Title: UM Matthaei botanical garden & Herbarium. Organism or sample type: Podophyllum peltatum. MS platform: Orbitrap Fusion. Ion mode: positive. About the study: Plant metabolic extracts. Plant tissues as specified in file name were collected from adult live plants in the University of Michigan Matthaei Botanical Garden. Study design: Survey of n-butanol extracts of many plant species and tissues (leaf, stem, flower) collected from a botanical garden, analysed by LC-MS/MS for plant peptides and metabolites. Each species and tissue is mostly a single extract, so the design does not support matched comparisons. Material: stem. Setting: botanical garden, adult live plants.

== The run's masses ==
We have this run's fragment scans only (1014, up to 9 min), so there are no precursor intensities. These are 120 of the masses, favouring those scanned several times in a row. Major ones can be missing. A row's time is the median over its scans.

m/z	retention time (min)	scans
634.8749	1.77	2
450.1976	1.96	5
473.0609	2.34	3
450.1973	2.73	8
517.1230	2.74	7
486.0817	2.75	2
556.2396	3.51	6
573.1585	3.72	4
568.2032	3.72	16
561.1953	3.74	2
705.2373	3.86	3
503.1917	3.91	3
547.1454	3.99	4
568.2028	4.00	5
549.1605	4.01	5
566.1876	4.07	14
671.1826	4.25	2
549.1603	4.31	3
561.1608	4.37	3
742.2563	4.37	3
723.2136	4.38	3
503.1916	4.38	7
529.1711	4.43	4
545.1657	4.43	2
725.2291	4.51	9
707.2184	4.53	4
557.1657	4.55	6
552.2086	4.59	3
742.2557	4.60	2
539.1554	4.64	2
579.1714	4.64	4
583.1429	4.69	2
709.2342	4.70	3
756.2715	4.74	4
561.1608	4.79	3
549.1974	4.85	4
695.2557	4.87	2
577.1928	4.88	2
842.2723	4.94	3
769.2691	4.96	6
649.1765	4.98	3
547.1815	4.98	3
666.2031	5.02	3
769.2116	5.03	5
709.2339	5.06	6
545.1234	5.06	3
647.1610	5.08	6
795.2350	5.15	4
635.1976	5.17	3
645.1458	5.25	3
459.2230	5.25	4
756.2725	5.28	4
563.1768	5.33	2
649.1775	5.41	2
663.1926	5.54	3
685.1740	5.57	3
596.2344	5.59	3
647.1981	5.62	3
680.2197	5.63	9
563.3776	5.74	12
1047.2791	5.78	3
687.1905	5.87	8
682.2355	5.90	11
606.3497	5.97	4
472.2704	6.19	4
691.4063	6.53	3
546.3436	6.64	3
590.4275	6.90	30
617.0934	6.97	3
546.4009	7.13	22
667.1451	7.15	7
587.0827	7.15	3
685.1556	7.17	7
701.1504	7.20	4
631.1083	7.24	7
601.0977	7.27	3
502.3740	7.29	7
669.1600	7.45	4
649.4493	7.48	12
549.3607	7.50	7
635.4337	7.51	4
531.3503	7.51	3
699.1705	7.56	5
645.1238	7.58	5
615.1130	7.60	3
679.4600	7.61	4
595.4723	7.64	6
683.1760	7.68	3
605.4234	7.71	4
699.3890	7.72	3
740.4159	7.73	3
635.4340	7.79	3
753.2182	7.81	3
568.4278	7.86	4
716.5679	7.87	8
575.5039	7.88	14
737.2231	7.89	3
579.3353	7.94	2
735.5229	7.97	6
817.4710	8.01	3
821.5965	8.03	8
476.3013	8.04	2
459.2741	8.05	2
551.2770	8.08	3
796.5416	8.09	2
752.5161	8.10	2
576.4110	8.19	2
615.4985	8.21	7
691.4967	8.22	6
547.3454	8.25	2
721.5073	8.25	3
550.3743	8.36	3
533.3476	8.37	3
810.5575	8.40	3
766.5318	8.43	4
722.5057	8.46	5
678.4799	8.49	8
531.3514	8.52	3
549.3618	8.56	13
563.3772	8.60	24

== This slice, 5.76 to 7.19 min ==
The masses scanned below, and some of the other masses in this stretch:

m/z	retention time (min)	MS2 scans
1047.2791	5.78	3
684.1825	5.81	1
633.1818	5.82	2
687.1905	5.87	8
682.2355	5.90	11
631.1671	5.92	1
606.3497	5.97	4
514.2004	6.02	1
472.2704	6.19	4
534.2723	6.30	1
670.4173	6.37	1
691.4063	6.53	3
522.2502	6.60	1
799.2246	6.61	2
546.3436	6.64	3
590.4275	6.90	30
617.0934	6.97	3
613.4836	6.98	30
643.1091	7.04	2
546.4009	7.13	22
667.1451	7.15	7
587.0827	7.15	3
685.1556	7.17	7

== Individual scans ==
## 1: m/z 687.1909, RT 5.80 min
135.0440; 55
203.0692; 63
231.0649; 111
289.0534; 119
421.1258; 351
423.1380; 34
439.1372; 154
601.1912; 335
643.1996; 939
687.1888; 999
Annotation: Ion C31H36NaO16+, likely [M+Na]+ of C31H36O16; structure open.

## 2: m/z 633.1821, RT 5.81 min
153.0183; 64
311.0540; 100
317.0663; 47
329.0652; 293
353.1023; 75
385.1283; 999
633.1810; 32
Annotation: Ion C30H33O15+, likely [M+H]+ of C30H32O15; structure open.

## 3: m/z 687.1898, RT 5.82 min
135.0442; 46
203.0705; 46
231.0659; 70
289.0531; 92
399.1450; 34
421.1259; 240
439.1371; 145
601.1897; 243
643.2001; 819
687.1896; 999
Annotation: Ion C31H36NaO16+, likely [M+Na]+ of C31H36O16; structure open.

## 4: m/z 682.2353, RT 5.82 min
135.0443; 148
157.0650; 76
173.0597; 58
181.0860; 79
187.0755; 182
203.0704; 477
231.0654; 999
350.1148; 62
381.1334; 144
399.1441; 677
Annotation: Appears at about the same time as scan 1, and the two masses fit one molecule, C31H36O16, as [M+Na]+ there and [M+NH4]+ here. The ion is then C31H40NO16+.

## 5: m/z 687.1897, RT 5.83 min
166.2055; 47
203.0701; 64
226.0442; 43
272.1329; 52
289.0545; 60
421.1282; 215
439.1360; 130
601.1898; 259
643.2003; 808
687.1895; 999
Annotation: Ion C31H36NaO16+, likely [M+Na]+ of C31H36O16; structure open.

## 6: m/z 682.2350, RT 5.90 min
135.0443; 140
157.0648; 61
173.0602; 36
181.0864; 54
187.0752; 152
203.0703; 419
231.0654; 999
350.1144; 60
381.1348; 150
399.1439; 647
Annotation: Appears at about the same time as scan 1, and together they fit one molecule, C31H36O16, as [M+Na]+ there and [M+NH4]+ here. That would make the ion C31H40NO16+.

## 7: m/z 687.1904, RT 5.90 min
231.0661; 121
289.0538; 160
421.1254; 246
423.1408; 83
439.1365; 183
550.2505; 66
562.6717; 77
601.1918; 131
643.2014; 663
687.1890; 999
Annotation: Ion C31H36NaO16+, likely [M+Na]+ of C31H36O16; structure open.

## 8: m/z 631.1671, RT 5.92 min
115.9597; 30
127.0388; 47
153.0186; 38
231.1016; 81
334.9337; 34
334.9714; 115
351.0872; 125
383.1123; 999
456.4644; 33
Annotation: Ion formula probably C28H32NaO15+. A better scan would help confirm this.

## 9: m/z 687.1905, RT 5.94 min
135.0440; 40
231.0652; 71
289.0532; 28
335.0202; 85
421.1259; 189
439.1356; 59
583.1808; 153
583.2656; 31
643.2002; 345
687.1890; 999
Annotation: Ion formula C31H36NaO16+; adduct and structure open.

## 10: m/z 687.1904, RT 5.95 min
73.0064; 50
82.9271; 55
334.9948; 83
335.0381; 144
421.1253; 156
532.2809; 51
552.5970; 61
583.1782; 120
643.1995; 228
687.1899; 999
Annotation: Ion formula C31H36NaO16+; adduct and structure open.

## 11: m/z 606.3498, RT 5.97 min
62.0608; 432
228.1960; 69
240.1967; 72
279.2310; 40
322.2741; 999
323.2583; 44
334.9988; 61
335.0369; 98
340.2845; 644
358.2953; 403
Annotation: Ion formula probably C29H52NO12+. Another ion of the same compound would help confirm this.

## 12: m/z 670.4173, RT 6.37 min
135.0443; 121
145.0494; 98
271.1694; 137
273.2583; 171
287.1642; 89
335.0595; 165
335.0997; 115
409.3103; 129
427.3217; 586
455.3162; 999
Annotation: Ion formula probably C35H60NO11+.

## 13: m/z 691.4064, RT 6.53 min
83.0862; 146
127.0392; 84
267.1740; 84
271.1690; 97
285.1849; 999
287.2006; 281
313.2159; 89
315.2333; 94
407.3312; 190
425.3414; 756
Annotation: Ion formula probably C38H59O11+. A better scan would help confirm this.

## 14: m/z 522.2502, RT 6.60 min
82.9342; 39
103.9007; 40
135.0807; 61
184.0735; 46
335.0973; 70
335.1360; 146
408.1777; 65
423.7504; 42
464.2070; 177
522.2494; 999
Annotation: Formula candidates: C25H41NNaO7S+ 0.29. Fragments with one fitting formula: 135.0807 C9H11O+.

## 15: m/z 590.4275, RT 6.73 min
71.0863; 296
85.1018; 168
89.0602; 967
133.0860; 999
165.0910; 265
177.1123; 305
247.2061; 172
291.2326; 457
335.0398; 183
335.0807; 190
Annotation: Ion formula C31H60NO9+; adduct and structure open. Likely class: Phenol ethers.

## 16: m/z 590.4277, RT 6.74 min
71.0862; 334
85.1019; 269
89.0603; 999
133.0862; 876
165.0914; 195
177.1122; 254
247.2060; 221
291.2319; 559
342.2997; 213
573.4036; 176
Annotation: Ion formula C31H60NO9+; adduct and structure open. Likely class: Phenol ethers.

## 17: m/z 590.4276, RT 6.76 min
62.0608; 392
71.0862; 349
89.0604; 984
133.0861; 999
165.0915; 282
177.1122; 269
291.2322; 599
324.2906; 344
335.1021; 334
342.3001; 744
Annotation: Ion formula C31H60NO9+; adduct and structure open. Likely class: Phenol ethers.

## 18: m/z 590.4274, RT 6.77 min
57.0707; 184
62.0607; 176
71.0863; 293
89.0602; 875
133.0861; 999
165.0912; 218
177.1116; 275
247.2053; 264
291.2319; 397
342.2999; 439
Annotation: Ion formula C31H60NO9+; adduct and structure open. Likely class: Phenol ethers.

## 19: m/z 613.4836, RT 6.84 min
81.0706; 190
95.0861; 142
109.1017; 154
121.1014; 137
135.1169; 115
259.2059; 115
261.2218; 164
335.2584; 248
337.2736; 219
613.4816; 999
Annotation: Ion C39H65O5+, likely [M+H]+ of C39H64O5; structure open.

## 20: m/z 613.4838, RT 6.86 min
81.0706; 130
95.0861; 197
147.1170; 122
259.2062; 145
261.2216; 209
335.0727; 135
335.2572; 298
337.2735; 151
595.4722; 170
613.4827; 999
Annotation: Ion C39H65O5+, likely [M+H]+ of C39H64O5; structure open.

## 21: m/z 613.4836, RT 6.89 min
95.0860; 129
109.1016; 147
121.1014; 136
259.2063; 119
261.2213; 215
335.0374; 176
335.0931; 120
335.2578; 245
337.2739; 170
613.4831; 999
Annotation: Ion C39H65O5+, likely [M+H]+ of C39H64O5; structure open. Likely class: Glycerolipids.

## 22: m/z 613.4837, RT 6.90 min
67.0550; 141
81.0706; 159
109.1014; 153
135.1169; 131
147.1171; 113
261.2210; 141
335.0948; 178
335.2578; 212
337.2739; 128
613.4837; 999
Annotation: Ion C39H65O5+, likely [M+H]+ of C39H64O5; structure open. Likely class: Glycerolipids.

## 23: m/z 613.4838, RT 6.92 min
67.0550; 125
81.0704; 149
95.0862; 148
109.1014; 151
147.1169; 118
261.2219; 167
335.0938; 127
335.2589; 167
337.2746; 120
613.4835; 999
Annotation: Ion C39H65O5+, likely [M+H]+ of C39H64O5; structure open. Likely class: Glycerolipids.

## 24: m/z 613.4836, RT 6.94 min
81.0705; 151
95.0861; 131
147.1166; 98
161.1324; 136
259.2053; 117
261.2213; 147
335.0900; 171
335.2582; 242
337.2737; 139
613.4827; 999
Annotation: Ion C39H65O5+, likely [M+H]+ of C39H64O5; structure open. Likely class: Glycerolipids.

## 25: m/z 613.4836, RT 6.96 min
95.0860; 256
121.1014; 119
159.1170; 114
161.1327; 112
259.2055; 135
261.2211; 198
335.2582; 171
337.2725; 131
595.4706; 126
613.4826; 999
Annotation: Ion C39H65O5+, likely [M+H]+ of C39H64O5; structure open.

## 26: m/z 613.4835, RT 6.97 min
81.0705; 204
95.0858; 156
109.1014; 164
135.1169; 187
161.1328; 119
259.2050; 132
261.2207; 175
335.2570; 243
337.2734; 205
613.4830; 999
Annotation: Ion C39H65O5+, likely [M+H]+ of C39H64O5; structure open. Likely class: Glycerolipids.

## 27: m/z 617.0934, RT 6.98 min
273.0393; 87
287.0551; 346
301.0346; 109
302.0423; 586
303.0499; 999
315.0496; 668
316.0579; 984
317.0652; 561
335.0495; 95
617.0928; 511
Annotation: Ion C31H21O14+, likely [M+H]+ of C31H20O14; structure open. Likely class: Flavonoids.
Ranked candidates for C31H20O14 [M+H]+:
18% O=c1c(O)c(-c2ccc(O)c(OCOc3cc(-c4oc5cc(O)cc(O)c5c(=O)c4O)ccc3O)c2)oc2cc(O)cc(O)c12
4% COc1cc(-c2oc3cc(O)cc(O)c3c(=O)c2O)ccc1OOc1ccc(-c2oc3cc(O)cc(O)c3c(=O)c2O)cc1O (in silico)
78% none of these

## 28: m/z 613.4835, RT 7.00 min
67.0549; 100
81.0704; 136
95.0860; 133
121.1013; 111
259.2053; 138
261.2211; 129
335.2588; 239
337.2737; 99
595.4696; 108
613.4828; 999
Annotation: Ion C39H65O5+, likely [M+H]+ of C39H64O5; structure open. Likely class: Glycerolipids.

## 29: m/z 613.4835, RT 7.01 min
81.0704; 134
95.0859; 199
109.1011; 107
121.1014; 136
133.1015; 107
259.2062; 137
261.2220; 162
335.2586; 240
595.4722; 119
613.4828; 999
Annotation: Ion C39H65O5+, likely [M+H]+ of C39H64O5; structure open. Likely class: Glycerolipids.

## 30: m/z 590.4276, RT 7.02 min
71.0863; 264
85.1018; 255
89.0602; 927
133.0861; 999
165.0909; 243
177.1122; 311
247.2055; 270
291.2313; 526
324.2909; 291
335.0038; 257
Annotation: Ion formula C31H60NO9+; adduct and structure open. Likely class: Phenol ethers.

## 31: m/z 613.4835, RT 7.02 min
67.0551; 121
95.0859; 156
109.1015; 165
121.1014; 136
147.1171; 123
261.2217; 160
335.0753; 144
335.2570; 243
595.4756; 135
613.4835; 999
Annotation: Ion C39H65O5+, likely [M+H]+ of C39H64O5; structure open.

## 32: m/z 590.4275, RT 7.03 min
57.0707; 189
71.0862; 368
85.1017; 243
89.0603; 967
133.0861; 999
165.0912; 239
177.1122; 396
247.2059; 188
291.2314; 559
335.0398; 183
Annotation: Ion formula C31H60NO9+; adduct and structure open.

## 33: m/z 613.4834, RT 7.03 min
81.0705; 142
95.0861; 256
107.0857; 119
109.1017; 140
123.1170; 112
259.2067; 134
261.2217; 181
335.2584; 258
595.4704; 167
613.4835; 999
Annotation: Ion C39H65O5+, likely [M+H]+ of C39H64O5; structure open. Likely class: Glycerolipids.

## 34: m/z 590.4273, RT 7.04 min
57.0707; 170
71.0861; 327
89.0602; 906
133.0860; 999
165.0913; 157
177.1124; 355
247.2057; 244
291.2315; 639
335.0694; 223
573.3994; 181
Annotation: [M+NH4]+ of C31H56O9; a weak lead is CCCCCCCCCc1ccc(OCCOCCOCCOCCOCCOCCOCCOCCO)cc1 or something close to it. Likely class: Phenol ethers.
Ranked candidates for C31H56O9 [M+NH4]+:
42% CCCCCCCCCc1ccc(OCCOCCOCCOCCOCCOCCOCCOCCO)cc1
7% CCCCCCC(C)(C)c1ccc(OCCOCCOCCOCCOCCOCCOCCOCCO)cc1
3% CCC(C)CCC(CC)c1ccc(OCCOCCOCCOCCOCCOCCOCCOCCO)cc1
48% none of these

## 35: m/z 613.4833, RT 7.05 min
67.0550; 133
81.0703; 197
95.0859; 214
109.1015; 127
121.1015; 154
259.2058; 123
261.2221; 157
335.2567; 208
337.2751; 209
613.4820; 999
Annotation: Ion C39H65O5+, likely [M+H]+ of C39H64O5; structure open.

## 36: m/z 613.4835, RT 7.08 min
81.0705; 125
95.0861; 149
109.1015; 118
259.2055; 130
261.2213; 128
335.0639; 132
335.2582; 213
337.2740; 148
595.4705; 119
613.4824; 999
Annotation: Ion C39H65O5+, likely [M+H]+ of C39H64O5; structure open. Likely class: Glycerolipids.

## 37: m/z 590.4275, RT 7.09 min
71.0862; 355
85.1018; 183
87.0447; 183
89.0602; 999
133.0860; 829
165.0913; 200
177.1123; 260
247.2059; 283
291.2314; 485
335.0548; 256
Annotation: [M+NH4]+ of C31H56O9; a weak lead is CCCCCCCCCc1ccc(OCCOCCOCCOCCOCCOCCOCCOCCO)cc1 or something close to it. Likely class: Phenol ethers.
Ranked candidates for C31H56O9 [M+NH4]+:
42% CCCCCCCCCc1ccc(OCCOCCOCCOCCOCCOCCOCCOCCO)cc1
7% CCCCCCC(C)(C)c1ccc(OCCOCCOCCOCCOCCOCCOCCOCCO)cc1
3% CCC(C)CCC(CC)c1ccc(OCCOCCOCCOCCOCCOCCOCCOCCO)cc1
48% none of these

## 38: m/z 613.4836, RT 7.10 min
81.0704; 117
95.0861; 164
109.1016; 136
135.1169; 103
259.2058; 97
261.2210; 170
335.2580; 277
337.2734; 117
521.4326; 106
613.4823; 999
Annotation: Ion C39H65O5+, likely [M+H]+ of C39H64O5; structure open. Likely class: Glycerolipids.

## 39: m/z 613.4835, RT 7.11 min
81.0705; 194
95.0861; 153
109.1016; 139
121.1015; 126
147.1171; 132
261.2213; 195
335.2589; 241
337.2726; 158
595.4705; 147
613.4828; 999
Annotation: Ion C39H65O5+, likely [M+H]+ of C39H64O5; structure open. Likely class: Glycerolipids.

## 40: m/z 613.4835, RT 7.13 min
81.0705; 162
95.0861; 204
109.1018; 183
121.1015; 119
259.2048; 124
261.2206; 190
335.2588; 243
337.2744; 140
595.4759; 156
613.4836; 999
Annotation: Ion C39H65O5+, likely [M+H]+ of C39H64O5; structure open. Likely class: Glycerolipids.

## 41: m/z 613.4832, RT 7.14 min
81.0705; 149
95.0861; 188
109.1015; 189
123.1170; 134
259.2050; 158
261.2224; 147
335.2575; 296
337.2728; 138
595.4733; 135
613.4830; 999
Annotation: Ion C39H65O5+, likely [M+H]+ of C39H64O5; structure open. Likely class: Glycerolipids.

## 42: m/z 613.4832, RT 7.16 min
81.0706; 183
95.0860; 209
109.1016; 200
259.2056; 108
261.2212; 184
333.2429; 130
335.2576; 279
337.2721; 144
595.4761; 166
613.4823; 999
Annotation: Ion C39H65O5+, likely [M+H]+ of C39H64O5; structure open.

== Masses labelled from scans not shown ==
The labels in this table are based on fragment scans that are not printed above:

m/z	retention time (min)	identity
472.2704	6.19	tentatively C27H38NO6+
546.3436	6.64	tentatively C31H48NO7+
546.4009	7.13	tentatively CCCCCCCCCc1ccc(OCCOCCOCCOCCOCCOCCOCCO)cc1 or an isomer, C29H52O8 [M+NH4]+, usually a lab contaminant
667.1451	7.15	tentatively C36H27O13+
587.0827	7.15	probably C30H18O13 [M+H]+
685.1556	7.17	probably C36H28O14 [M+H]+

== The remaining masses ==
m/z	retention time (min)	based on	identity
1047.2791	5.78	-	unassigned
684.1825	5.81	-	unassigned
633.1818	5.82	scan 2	probably C30H32O15 [M+H]+
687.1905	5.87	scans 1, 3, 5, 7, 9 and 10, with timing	probably [M+Na]+ of the molecule that gives 682.2355 (C31H36O16)
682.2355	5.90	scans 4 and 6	probably C31H36O16 [M+NH4]+
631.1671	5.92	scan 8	tentatively C28H32NaO15+
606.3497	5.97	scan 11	tentatively C29H52NO12+
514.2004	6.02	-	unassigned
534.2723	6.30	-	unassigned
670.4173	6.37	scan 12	tentatively C35H60NO11+
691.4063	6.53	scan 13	tentatively C38H59O11+
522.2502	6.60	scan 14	unassigned
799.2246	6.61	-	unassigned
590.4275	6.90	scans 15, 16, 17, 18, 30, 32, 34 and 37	tentatively CCCCCCCCCc1ccc(OCCOCCOCCOCCOCCOCCOCCOCCO)cc1 or an isomer, C31H56O9 [M+NH4]+, usually a lab contaminant
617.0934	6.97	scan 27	probably C31H20O14 [M+H]+
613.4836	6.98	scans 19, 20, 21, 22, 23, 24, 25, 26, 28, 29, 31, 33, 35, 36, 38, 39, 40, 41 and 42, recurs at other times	probably C39H64O5 [M+H]+ (perhaps background, or a peak's tail)
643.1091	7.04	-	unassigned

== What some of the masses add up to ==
- At 5.90 min, 2 masses probably come from one molecule, C31H36O16: 682.2355 [M+NH4]+ and 687.1905 [M+Na]+.